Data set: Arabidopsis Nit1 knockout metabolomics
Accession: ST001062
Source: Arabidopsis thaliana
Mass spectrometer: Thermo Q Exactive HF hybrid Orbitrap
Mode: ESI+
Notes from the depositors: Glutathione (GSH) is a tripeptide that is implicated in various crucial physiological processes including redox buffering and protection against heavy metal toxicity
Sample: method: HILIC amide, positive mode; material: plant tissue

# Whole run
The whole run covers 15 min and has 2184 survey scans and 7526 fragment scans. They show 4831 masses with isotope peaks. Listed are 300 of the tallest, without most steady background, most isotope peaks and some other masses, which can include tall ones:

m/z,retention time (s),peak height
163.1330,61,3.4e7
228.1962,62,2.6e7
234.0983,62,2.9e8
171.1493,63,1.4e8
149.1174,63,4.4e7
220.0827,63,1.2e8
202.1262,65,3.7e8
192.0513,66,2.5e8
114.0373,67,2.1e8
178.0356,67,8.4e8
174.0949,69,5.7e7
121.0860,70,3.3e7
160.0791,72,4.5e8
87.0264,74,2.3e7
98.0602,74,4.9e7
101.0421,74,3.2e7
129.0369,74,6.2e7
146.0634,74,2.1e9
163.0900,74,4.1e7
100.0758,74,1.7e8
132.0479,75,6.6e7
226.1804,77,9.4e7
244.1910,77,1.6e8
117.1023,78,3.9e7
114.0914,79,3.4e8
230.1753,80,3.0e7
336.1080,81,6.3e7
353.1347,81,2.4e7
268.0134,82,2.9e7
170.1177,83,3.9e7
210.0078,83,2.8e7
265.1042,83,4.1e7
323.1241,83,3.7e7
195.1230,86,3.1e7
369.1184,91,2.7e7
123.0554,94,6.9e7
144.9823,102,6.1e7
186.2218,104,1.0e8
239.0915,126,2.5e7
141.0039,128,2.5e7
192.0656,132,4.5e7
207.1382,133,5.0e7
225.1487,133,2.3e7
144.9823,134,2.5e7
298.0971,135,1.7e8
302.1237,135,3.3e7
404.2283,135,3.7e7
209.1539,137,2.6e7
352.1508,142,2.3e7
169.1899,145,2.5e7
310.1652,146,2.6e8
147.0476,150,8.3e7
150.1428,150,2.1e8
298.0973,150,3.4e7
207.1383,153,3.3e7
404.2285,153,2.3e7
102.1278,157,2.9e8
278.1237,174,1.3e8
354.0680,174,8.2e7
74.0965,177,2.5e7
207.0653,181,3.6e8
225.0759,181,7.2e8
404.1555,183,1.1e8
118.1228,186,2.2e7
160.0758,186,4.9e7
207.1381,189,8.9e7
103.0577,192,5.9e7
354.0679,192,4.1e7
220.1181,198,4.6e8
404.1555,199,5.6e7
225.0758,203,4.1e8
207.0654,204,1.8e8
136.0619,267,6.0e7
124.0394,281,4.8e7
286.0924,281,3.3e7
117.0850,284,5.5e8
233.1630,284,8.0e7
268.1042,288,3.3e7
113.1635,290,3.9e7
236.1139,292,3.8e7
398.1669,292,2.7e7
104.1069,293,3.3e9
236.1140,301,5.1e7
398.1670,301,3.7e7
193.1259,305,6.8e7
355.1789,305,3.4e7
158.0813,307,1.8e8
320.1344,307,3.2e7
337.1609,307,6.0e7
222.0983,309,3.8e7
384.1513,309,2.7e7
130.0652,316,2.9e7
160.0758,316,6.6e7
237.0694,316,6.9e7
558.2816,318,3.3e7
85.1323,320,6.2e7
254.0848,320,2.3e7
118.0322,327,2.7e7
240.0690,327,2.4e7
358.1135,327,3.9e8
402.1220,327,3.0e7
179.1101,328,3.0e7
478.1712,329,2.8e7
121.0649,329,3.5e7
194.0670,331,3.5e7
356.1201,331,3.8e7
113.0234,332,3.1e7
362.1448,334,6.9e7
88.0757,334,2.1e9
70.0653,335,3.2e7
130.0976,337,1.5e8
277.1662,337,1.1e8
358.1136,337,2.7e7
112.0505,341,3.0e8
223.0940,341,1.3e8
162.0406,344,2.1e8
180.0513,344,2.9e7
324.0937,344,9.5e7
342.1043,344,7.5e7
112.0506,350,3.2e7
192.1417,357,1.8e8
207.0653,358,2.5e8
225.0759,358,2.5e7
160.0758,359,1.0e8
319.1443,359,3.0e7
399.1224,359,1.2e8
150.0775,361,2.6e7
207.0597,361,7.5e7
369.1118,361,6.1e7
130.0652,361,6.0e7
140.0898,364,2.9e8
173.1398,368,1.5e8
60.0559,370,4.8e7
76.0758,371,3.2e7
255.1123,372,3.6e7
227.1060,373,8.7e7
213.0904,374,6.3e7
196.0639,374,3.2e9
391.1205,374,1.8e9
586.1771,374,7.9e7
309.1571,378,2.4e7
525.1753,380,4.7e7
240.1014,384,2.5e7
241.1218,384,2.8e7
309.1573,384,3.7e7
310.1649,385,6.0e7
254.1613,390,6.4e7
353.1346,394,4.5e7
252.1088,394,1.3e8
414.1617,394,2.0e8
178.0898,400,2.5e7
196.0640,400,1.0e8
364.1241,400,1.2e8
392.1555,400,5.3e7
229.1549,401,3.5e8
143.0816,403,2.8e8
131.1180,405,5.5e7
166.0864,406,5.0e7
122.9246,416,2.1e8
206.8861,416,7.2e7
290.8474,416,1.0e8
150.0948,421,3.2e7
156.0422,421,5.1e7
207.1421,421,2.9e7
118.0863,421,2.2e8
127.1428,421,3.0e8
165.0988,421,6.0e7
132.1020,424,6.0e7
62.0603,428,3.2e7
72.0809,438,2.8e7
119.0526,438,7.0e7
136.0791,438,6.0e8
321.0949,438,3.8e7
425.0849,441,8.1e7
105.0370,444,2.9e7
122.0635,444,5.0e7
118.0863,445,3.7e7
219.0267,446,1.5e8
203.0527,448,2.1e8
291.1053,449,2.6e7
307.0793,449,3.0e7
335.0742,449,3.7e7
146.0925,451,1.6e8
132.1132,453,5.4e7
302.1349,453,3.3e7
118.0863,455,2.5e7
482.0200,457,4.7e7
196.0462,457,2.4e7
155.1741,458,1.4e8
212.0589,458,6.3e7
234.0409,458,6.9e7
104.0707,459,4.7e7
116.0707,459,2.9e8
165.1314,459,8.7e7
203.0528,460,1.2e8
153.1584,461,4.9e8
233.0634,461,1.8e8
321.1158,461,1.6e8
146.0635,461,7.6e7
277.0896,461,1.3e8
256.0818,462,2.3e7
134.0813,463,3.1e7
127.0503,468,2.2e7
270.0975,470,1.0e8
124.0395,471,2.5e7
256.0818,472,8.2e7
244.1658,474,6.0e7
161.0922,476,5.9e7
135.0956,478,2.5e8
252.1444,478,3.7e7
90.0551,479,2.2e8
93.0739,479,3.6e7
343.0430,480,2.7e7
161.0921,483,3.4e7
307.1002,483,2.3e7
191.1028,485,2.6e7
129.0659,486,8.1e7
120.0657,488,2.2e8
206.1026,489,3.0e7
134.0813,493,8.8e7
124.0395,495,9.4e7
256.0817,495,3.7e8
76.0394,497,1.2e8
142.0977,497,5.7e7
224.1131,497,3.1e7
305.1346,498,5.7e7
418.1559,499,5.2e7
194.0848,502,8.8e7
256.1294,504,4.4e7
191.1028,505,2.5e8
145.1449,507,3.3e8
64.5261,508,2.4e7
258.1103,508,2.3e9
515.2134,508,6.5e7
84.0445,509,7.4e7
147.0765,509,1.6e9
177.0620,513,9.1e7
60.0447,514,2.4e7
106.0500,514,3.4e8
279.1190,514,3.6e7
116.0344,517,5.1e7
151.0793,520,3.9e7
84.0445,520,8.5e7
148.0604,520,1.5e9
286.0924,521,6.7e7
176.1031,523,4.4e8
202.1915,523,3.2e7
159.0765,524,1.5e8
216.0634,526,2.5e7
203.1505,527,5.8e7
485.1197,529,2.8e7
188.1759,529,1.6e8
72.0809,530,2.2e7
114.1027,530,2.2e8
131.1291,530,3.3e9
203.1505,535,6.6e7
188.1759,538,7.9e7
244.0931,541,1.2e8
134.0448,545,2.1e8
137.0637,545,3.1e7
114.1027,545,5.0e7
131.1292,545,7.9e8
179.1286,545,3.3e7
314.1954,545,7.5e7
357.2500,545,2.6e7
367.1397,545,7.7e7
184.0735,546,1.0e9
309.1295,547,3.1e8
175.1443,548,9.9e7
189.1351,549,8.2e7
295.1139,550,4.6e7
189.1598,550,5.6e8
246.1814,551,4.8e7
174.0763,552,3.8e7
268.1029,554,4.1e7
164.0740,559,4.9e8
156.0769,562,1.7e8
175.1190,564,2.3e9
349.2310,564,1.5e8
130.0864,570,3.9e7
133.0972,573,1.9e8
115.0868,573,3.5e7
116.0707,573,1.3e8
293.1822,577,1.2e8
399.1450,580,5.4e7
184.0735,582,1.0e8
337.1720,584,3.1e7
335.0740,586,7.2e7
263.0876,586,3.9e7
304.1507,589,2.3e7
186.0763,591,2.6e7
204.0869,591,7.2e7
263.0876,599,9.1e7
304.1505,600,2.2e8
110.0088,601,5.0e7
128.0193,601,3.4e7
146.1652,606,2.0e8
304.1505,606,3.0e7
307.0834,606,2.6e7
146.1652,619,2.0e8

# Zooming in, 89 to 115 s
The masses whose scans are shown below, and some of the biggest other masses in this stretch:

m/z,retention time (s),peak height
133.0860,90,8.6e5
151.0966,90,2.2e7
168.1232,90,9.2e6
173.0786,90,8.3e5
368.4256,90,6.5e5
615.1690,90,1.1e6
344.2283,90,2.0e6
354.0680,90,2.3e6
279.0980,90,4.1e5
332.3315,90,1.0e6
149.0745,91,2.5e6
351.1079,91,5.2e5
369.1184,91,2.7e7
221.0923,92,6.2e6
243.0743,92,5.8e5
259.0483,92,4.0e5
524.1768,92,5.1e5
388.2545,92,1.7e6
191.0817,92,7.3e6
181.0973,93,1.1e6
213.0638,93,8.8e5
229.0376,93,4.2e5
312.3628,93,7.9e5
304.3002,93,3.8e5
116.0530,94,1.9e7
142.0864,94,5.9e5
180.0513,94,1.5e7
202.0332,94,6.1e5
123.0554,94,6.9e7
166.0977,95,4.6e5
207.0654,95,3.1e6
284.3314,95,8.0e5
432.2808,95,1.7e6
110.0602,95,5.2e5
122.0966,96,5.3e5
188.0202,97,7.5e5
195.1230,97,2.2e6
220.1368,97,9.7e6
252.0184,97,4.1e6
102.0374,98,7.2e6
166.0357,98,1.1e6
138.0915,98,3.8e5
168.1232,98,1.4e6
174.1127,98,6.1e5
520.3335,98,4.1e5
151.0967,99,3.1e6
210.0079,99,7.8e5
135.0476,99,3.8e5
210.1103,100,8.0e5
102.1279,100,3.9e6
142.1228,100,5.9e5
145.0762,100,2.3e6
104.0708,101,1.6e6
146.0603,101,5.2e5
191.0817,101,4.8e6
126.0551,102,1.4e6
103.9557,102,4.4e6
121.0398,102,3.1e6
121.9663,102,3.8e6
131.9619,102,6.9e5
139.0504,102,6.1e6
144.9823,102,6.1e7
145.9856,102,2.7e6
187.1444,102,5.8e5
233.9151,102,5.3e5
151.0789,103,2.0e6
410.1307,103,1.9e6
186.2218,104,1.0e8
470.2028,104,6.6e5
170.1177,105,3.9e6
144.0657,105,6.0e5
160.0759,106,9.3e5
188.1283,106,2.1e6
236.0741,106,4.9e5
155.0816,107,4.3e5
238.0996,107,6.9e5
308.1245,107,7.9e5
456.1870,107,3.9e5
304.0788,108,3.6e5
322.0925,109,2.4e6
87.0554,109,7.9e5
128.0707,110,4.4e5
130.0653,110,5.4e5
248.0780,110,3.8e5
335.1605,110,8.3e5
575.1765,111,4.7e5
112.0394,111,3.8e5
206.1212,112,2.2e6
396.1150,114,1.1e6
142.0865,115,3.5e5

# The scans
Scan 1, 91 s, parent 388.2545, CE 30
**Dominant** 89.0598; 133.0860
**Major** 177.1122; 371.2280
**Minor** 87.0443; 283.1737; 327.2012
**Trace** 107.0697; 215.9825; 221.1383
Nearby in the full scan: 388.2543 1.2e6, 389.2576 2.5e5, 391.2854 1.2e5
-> Peaks explained: 133.0860 C6H13O3+, 89.0598 C4H9O2+. Best structure, with high confidence: Octaethylene glycol, OCCOCCOCCOCCOCCOCCOCCOCCO (C16H34O9, [M+NH4]+).
Chance of each structure for C16H34O9 [M+NH4]+:
  Octaethylene glycol, OCCOCCOCCOCCOCCOCCOCCOCCO: 92%
  not listed: 8%

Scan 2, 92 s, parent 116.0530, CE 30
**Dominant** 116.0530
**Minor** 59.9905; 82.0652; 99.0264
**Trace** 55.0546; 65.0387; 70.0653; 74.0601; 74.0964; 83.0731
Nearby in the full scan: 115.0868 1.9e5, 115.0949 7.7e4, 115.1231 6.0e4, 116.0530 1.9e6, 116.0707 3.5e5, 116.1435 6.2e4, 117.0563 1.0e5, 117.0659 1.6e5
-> Fragments: 82.0652 C5H8N+, 59.9905 CH2NS+. Composition C5H10NS+; not identified further.

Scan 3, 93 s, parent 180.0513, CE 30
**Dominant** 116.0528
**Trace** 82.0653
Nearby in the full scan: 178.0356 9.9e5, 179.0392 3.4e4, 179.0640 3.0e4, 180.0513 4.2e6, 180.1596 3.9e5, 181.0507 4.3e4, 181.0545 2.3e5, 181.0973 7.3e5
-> Likely formula C6H13NOS2 ([M+H]+, ion C6H14NOS2+).

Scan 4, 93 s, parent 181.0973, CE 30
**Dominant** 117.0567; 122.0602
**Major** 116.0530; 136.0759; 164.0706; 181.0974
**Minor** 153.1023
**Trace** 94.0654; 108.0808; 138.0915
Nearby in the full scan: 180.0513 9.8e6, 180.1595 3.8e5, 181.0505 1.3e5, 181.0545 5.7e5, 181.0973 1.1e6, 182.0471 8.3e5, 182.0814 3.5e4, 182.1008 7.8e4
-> Composition C9H13N2O2+; not identified further.

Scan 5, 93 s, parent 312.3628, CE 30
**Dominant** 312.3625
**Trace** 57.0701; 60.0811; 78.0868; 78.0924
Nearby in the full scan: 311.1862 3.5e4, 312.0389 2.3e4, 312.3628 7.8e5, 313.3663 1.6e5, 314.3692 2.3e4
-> Tentative composition C21H46N+. Class: Organonitrogen compounds.
Chance of each structure for C21H46N [M]+:
  trimethyl(octadecyl)azanium, CCCCCCCCCCCCCCCCCC[N+](C)(C)C: 22%
  not listed: 78%

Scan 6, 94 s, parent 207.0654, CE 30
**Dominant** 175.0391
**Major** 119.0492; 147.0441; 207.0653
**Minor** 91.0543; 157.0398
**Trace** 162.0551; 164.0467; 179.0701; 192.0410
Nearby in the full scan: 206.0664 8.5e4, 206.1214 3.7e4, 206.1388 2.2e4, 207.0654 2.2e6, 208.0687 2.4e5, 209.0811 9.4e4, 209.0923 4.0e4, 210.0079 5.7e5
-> Composition C11H11O4+; not identified further.

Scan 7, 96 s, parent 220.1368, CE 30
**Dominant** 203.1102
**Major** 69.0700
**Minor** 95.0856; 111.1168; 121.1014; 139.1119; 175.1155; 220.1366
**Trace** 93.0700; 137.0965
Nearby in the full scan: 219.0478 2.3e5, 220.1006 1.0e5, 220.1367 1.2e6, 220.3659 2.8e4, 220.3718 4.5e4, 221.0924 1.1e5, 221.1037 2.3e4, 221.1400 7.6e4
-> Assigned ions: 203.1102 C10H19O2S+, 95.0856 C7H11+, 69.0700 C5H9+. Composition C10H22NO2S+; not identified further.

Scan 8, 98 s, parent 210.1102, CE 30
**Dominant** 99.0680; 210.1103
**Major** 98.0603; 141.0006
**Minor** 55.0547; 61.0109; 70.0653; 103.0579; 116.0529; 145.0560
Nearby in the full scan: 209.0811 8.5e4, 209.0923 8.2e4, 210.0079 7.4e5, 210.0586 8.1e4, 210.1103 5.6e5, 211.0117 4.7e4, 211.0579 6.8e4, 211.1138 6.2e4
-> Composition C9H17NNaO3+; not identified further. Another ion of the same compound would help confirm this.

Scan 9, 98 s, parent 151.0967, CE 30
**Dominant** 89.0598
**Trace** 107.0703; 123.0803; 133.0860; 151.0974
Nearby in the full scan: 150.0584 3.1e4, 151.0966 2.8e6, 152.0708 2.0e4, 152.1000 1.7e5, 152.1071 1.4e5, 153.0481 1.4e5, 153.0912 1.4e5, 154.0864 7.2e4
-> [M+H]+ of C6H14O4, probably Triethylene glycol, OCCOCCOCCO. Class: Organooxygen compounds.
Chance of each structure for C6H14O4 [M+H]+:
  Triethylene glycol, OCCOCCOCCO: 73%
  not listed: 27%

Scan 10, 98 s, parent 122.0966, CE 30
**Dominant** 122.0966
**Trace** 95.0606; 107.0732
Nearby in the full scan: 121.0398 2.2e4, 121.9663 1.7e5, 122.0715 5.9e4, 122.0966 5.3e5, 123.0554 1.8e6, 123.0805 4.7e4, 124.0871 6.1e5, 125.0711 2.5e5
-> Likely formula C8H11N ([M+H]+, ion C8H12N+). This scan alone may not settle the call.
Chance of each structure for C8H11N [M+H]+:
  3,5-Xylidine, Cc1cc(C)cc(N)c1: 31%
  2,4,6-Trimethylpyridine, Cc1cc(C)nc(C)c1: 10%
  3,4-Dimethylaniline, Cc1ccc(N)cc1C: 7%
  not listed: 52%

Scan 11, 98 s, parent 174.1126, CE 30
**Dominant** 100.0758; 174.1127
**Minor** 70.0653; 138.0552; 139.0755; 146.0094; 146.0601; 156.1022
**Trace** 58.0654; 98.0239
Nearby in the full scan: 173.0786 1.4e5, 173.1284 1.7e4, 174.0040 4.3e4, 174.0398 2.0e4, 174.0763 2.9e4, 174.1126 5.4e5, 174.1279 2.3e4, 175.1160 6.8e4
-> Likely formula C8H15NO3 ([M+H]+, ion C8H16NO3+).

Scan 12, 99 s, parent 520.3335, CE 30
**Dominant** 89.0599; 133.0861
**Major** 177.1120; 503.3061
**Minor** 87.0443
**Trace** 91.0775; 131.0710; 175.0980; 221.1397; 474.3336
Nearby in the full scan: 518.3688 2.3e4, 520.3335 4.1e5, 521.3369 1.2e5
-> Fragment formulas: 177.1120 C8H17O4+, 133.0861 C6H13O3+, 89.0599 C4H9O2+. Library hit: undecaethylene glycol; C22H46O12; [M+NH4]+; OCCOCCOCCOCCOCCOCCOCCOCCOCCOCCOCCO.

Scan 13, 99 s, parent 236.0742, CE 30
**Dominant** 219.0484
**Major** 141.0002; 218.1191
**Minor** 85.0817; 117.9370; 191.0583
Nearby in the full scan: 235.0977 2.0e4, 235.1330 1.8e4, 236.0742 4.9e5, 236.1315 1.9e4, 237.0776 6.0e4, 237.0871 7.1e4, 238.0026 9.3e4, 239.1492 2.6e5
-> Precursor loses NH3 to 219.0484. [M+NH4]+ of C12H10O2S, probably Diphenylsulfone, O=S(=O)(c1ccccc1)c1ccccc1.
Chance of each structure for C12H10O2S [M+NH4]+:
  Diphenylsulfone, O=S(=O)(c1ccccc1)c1ccccc1: 82%
  not listed: 18%

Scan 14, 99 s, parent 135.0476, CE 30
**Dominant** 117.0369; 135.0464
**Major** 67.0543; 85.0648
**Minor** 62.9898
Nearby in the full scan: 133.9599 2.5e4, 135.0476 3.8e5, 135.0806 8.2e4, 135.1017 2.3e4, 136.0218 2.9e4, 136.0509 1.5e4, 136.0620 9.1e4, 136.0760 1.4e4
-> Assigned product ions: 117.0369 C5H9OS+, 85.0648 C5H9O+, 67.0543 C5H7+, 62.9898 CH3OS+. Likely formula C5H10O2S ([M+H]+, ion C5H11O2S+).

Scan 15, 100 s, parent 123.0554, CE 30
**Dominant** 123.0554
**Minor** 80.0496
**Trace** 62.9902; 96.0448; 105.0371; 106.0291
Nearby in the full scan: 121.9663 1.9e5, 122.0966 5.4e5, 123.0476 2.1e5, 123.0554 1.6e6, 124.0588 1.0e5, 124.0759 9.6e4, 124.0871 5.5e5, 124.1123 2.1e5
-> Precursor loses HCN to 96.0448, HNCO to 80.0496. Likely Nicotinamide, NC(=O)c1cccnc1 or a close isomer (C6H6N2O, [M+H]+).
Chance of each structure for C6H6N2O [M+H]+:
  Nicotinamide, NC(=O)c1cccnc1: 44%
  not listed: 56%

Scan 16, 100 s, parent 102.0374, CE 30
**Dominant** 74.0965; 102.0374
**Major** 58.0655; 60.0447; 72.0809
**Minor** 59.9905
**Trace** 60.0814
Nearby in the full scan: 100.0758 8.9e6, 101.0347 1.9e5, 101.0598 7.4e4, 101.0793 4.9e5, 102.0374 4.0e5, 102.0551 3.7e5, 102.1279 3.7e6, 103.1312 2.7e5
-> Likely formula C4H7NS ([M+H]+, ion C4H8NS+). The spectrum may be mixed.

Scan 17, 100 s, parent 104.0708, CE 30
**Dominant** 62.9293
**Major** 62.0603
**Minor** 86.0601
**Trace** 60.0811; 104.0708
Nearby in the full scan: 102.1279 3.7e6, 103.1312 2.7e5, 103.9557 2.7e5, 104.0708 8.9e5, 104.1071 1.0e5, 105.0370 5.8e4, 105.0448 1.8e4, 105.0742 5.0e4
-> Precursor loses C2H2O to 62.0603. Composition C4H10NO2+; not identified further. Much of the strong signal is not assigned to this ion.

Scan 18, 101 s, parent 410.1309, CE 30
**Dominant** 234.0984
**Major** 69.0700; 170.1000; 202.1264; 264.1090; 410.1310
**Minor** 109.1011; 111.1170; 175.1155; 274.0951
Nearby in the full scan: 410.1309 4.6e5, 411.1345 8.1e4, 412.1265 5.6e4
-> Precursor loses C6H8O6 to 234.0984. By mass alone: 111.1170 C8H15+, 69.0700 C5H9+. No confident formula. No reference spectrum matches.

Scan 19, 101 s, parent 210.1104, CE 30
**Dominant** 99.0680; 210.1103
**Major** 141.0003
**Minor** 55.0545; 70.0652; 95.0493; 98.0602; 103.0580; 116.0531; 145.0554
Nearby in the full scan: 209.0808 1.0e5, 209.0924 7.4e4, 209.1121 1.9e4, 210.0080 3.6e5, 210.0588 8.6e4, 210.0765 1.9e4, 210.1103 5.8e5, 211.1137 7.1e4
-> Tentative composition C9H17NNaO3+. Another ion of the same compound would help confirm this.

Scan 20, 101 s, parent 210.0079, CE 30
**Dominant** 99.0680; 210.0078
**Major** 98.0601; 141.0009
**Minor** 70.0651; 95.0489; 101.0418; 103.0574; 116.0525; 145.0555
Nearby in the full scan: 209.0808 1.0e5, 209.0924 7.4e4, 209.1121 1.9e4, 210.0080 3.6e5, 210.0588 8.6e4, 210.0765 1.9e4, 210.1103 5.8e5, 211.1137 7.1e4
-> By mass alone: 70.0651 C4H8N+. No confident formula. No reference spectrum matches. The spectrum may be mixed.

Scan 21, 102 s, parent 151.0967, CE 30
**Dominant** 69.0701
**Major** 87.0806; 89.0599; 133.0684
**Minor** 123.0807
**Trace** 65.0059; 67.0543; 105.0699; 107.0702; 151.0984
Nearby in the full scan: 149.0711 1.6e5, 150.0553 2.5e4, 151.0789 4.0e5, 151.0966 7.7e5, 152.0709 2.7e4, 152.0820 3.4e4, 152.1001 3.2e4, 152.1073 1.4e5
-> Precursor loses CH2O2 + H2O to 87.0806. Assigned ions: 89.0599 C4H9O2+, 69.0701 C5H9+. [M+H]+ of C6H14O4; best candidate, uncertain: Triethylene glycol, OCCOCCOCCO.
Chance of each structure for C6H14O4 [M+H]+:
  Triethylene glycol, OCCOCCOCCO: 56%
  1-[1-(1-hydroxyethoxy)ethoxy]ethanol, CC(O)OC(C)OC(C)O: 4%
  1-[1-(2-hydroxyethoxy)ethoxy]ethanol, CC(O)OC(C)OCCO: 3%
  not listed: 37%

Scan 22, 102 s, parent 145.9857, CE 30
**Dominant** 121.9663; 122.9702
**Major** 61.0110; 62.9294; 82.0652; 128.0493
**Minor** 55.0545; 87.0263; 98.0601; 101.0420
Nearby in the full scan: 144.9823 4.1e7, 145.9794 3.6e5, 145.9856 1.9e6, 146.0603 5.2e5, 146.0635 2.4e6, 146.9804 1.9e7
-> No confident formula. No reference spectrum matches. The spectrum may be mixed.

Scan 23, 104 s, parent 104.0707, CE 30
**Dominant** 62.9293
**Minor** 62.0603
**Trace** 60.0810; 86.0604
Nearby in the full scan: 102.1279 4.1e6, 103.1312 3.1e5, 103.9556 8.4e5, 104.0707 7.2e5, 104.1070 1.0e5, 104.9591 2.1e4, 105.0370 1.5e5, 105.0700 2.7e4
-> Composition C4H10NO2+; not identified further. Much of the strong signal is not assigned to this ion. The spectrum may be mixed.

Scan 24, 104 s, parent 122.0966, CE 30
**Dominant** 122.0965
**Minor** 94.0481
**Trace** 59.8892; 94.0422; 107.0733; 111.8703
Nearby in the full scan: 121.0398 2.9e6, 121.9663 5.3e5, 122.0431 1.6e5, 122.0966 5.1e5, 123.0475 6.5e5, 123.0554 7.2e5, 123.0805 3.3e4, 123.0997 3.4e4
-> Tentative composition C8H12N+. The spectrum may be mixed.

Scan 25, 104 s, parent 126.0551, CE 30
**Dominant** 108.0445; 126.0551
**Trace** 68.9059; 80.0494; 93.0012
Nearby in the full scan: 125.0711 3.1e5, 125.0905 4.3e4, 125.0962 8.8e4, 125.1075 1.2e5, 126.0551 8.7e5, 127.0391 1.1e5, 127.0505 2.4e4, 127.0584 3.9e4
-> Precursor loses H2O to 108.0445. Assigned ions: 108.0445 C6H6NO+, 80.0494 C5H6N+. Likely formula C6H7NO2 ([M+H]+, ion C6H8NO2+).

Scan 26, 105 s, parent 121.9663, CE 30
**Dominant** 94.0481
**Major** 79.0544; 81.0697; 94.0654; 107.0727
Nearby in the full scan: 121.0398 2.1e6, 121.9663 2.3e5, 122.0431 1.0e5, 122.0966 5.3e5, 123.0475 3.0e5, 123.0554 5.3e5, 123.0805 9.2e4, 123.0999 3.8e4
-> No confident formula. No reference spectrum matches. The spectrum may be mixed.

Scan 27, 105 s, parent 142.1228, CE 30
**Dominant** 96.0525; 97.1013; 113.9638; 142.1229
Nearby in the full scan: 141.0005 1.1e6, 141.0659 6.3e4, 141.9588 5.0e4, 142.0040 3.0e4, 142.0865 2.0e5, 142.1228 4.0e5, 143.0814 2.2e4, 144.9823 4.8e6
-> Precursor loses CH3NO to 97.1013. Tentative composition C8H16NO+.

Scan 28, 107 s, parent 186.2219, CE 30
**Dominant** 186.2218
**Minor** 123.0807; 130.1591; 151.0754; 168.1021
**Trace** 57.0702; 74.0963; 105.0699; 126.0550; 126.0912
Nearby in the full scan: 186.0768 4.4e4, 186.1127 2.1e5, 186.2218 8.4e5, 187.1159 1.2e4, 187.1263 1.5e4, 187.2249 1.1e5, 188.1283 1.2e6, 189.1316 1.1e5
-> Precursor loses C4H8 to 130.1591. Composition C12H28N+; not identified further.

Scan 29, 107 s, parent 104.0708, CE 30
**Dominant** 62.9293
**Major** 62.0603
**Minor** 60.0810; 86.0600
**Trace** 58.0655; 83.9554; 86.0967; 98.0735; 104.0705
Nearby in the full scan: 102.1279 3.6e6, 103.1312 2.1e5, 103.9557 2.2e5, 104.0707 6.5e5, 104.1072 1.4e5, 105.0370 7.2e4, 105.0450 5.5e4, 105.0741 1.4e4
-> Precursor loses H2O to 86.0600, C2H2O to 62.0603. Composition C4H10NO2+; not identified further. Much of the strong signal is not assigned to this ion.

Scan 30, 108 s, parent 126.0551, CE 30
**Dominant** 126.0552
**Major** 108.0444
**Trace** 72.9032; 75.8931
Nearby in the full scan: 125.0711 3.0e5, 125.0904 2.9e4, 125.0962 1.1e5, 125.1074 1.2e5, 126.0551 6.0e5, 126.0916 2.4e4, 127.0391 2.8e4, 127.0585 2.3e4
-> Precursor loses H2O to 108.0444. Likely formula C6H7NO2 ([M+H]+, ion C6H8NO2+).

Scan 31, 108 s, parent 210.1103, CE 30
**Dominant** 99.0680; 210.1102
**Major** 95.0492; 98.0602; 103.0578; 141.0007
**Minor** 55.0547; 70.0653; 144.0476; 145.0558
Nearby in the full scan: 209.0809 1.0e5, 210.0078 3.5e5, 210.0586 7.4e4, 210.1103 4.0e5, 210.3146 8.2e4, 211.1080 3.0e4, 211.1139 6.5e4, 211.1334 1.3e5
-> Composition C9H17NNaO3+; not identified further. Another ion of the same compound would help confirm this.

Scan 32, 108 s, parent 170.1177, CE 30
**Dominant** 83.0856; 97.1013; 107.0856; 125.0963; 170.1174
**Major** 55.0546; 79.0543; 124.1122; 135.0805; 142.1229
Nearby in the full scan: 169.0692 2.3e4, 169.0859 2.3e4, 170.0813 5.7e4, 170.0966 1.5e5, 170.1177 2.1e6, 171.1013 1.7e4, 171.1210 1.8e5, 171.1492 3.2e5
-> Composition C9H16NO2+; not identified further.

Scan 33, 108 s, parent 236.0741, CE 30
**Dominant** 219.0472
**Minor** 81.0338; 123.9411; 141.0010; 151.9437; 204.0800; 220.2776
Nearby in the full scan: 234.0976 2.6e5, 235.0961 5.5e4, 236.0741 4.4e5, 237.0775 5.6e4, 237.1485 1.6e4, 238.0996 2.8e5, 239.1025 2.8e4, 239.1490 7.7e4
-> Composition C12H14NO2S+; not identified further.

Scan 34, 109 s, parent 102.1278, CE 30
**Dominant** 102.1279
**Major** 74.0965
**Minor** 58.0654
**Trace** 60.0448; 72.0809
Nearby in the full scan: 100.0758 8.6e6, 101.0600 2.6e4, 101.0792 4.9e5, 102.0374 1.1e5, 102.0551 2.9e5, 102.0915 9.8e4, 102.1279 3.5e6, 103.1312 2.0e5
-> Fragment formulas: 74.0965 C4H12N+, 72.0809 C4H10N+, 58.0654 C3H8N+. Likely formula C6H15N ([M+H]+, ion C6H16N+).
Chance of each structure for C6H15N [M+H]+:
  Triethylamine, CCN(CC)CC: 45%
  not listed: 55%

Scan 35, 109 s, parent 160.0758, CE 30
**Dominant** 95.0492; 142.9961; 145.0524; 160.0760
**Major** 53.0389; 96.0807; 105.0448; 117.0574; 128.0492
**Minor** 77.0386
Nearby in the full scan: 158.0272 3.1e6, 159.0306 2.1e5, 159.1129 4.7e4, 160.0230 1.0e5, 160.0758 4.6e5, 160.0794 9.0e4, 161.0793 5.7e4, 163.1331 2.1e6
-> Composition C10H10NO+; not identified further.

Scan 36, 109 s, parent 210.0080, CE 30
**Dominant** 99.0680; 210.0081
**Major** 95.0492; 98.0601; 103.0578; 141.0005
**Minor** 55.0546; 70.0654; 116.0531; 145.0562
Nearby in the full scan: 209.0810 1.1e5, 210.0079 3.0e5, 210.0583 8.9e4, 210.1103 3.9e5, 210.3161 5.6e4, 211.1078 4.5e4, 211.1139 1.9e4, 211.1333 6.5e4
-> By mass alone: 70.0654 C4H8N+, 55.0546 C4H7+. No confident formula. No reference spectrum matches. The spectrum may be mixed.

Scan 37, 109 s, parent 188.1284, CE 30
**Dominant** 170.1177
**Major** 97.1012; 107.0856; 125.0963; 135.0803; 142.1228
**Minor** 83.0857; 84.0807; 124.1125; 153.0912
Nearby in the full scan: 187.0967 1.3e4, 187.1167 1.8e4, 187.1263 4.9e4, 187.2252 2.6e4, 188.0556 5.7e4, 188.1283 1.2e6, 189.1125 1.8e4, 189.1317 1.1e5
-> Assigned ions: 170.1177 C9H16NO2+, 125.0963 C8H13O+. Level 3: related to the [M+H]+ ion of Azelaic acid, O=C(O)CCCCCCCC(=O)O, with +HN -O (-0.9840 Da). So [M+H]+ of C9H17NO3. The scaffold is a hypothesis.

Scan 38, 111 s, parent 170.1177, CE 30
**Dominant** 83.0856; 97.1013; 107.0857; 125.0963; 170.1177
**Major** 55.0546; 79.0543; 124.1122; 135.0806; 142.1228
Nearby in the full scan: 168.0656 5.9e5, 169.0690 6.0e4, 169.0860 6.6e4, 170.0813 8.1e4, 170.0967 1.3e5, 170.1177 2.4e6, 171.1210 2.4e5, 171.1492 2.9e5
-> Peaks explained: 125.0963 C8H13O+, 97.1013 C7H13+. Composition C9H16NO2+; not identified further.

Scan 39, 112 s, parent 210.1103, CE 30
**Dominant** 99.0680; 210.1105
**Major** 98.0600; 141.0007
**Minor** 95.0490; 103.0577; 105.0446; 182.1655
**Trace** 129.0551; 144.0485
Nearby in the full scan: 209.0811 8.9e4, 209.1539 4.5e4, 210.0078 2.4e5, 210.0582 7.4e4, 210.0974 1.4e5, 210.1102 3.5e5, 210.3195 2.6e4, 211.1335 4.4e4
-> Composition C9H17NNaO3+; not identified further. Another ion of the same compound would help confirm this.

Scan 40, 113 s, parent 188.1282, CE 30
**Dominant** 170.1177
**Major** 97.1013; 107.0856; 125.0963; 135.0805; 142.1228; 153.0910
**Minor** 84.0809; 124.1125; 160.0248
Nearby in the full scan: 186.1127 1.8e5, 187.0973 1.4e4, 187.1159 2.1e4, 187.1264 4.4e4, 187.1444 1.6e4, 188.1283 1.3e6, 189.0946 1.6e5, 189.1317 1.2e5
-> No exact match. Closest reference: Azelaic acid, O=C(O)CCCCCCCC(=O)O ([M+H]+ 189.1121), shifted by -0.9840 (+HN -O). Formula C9H17NO3, [M+H]+. Treat the relationship as a lead only.

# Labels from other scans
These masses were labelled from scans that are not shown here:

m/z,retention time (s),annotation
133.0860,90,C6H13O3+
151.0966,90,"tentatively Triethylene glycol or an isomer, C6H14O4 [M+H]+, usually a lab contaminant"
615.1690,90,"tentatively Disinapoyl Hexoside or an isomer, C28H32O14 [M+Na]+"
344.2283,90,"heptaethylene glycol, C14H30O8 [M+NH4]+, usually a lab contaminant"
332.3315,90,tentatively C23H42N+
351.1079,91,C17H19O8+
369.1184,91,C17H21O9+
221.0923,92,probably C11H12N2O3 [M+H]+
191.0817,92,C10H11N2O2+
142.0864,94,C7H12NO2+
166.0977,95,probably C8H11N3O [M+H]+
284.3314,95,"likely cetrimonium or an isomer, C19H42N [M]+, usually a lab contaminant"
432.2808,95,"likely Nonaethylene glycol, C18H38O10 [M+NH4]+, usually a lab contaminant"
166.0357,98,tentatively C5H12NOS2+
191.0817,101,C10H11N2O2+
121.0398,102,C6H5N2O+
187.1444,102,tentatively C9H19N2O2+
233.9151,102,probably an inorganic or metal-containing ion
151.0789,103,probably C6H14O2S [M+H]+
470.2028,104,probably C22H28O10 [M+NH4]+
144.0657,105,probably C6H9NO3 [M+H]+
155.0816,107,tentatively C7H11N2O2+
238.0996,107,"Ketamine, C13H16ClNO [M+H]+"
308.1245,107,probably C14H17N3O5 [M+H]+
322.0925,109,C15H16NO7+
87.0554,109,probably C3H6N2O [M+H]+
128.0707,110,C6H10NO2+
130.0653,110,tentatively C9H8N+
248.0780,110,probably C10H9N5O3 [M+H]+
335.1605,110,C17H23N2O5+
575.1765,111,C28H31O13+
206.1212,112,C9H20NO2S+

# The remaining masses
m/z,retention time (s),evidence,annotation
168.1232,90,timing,"probably [M+NH4]+ of the molecule that gives 151.0966 (tentatively Triethylene glycol or an isomer), usually a lab contaminant"
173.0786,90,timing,"probably [M+Na]+ of the molecule that gives 151.0966 (tentatively Triethylene glycol or an isomer), usually a lab contaminant"
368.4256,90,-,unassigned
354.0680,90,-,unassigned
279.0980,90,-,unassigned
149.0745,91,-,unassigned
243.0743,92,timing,probably [M+Na]+ of the molecule that gives 221.0923 (C11H12N2O3)
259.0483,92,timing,probably [M+K]+ of the molecule that gives 221.0923 (C11H12N2O3)
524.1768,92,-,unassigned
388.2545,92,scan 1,"Octaethylene glycol, C16H34O9 [M+NH4]+, usually a lab contaminant"
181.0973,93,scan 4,C9H13N2O2+
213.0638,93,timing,probably [M+Na]+ of the molecule that gives 191.0817 (C10H10N2O2)
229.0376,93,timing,probably [M+K]+ of the molecule that gives 191.0817 (C10H10N2O2)
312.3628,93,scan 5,tentatively C21H46N+
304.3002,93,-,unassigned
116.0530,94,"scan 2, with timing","C5H10NS+, probably an in-source fragment of the molecule that gives 180.0513 (C6H13NOS2)"
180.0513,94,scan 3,probably C6H13NOS2 [M+H]+
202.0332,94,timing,probably [M+Na]+ of the molecule that gives 180.0513 (C6H13NOS2)
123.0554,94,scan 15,"likely Nicotinamide or an isomer, C6H6N2O [M+H]+"
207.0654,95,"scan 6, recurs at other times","C11H11O4+ (perhaps background, or a peak's tail)"
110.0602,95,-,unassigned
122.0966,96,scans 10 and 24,probably C8H11N [M+H]+
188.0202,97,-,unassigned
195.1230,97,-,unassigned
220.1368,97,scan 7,C10H22NO2S+
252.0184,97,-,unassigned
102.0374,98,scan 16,probably C4H7NS [M+H]+ (the spectrum may be mixed)
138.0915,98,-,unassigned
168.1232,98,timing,"probably [M+NH4]+ of the molecule that gives 151.0967 (likely Triethylene glycol), usually a lab contaminant"
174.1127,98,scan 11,probably C8H15NO3 [M+H]+
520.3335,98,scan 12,"putatively undecaethylene glycol, C22H46O12 [M+NH4]+, usually a lab contaminant"
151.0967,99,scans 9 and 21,"likely Triethylene glycol, C6H14O4 [M+H]+, usually a lab contaminant"
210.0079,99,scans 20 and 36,unassigned
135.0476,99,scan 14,probably C5H10O2S [M+H]+
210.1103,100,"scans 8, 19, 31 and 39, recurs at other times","probably C9H17NNaO3+ (perhaps background, or a peak's tail)"
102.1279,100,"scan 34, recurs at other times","probably C6H15N [M+H]+ (perhaps background, or a peak's tail)"
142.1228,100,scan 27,tentatively C8H16NO+
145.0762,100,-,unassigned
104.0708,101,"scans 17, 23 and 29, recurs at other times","probably C4H10NO2+ (the spectrum may be mixed) (perhaps background, or a peak's tail)"
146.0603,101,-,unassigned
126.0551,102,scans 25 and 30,probably C6H7NO2 [M+H]+
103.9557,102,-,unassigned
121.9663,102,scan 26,unassigned
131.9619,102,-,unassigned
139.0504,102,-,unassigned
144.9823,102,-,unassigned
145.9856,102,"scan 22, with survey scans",probably an isotope peak of 144.9823
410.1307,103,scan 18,unassigned
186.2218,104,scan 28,probably C12H28N+
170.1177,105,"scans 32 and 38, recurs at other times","C9H16NO2+ (perhaps background, or a peak's tail)"
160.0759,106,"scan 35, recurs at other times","C10H10NO+ (perhaps background, or a peak's tail)"
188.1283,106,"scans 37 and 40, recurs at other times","probably C9H17NO3 [M+H]+ (perhaps background, or a peak's tail)"
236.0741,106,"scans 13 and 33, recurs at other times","likely Diphenylsulfone, C12H10O2S [M+NH4]+, usually a lab contaminant (perhaps background, or a peak's tail)"
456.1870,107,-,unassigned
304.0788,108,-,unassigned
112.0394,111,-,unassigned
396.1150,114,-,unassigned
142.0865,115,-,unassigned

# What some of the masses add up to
- At 90 s, 3 masses probably come from one molecule, tentatively Triethylene glycol or an isomer (C6H14O4), usually a lab contaminant: 151.0966 [M+H]+, 173.0786 [M+Na]+ and 168.1232 [M+NH4]+.
- At 92 s, 3 masses probably come from one molecule, C11H12N2O3: 221.0923 [M+H]+, 243.0743 [M+Na]+ and 259.0483 [M+K]+.
- At 92 s, 3 masses probably come from one molecule, C10H10N2O2: 191.0817 [M+H]+, 213.0638 [M+Na]+ and 229.0376 [M+K]+.
- At 94 s, 3 masses probably come from one molecule, C6H13NOS2: 180.0513 [M+H]+, 202.0332 [M+Na]+ and 116.0530 fragment.
- At 99 s, 2 masses probably come from one molecule, likely Triethylene glycol (C6H14O4), usually a lab contaminant: 151.0967 [M+H]+ and 168.1232 [M+NH4]+.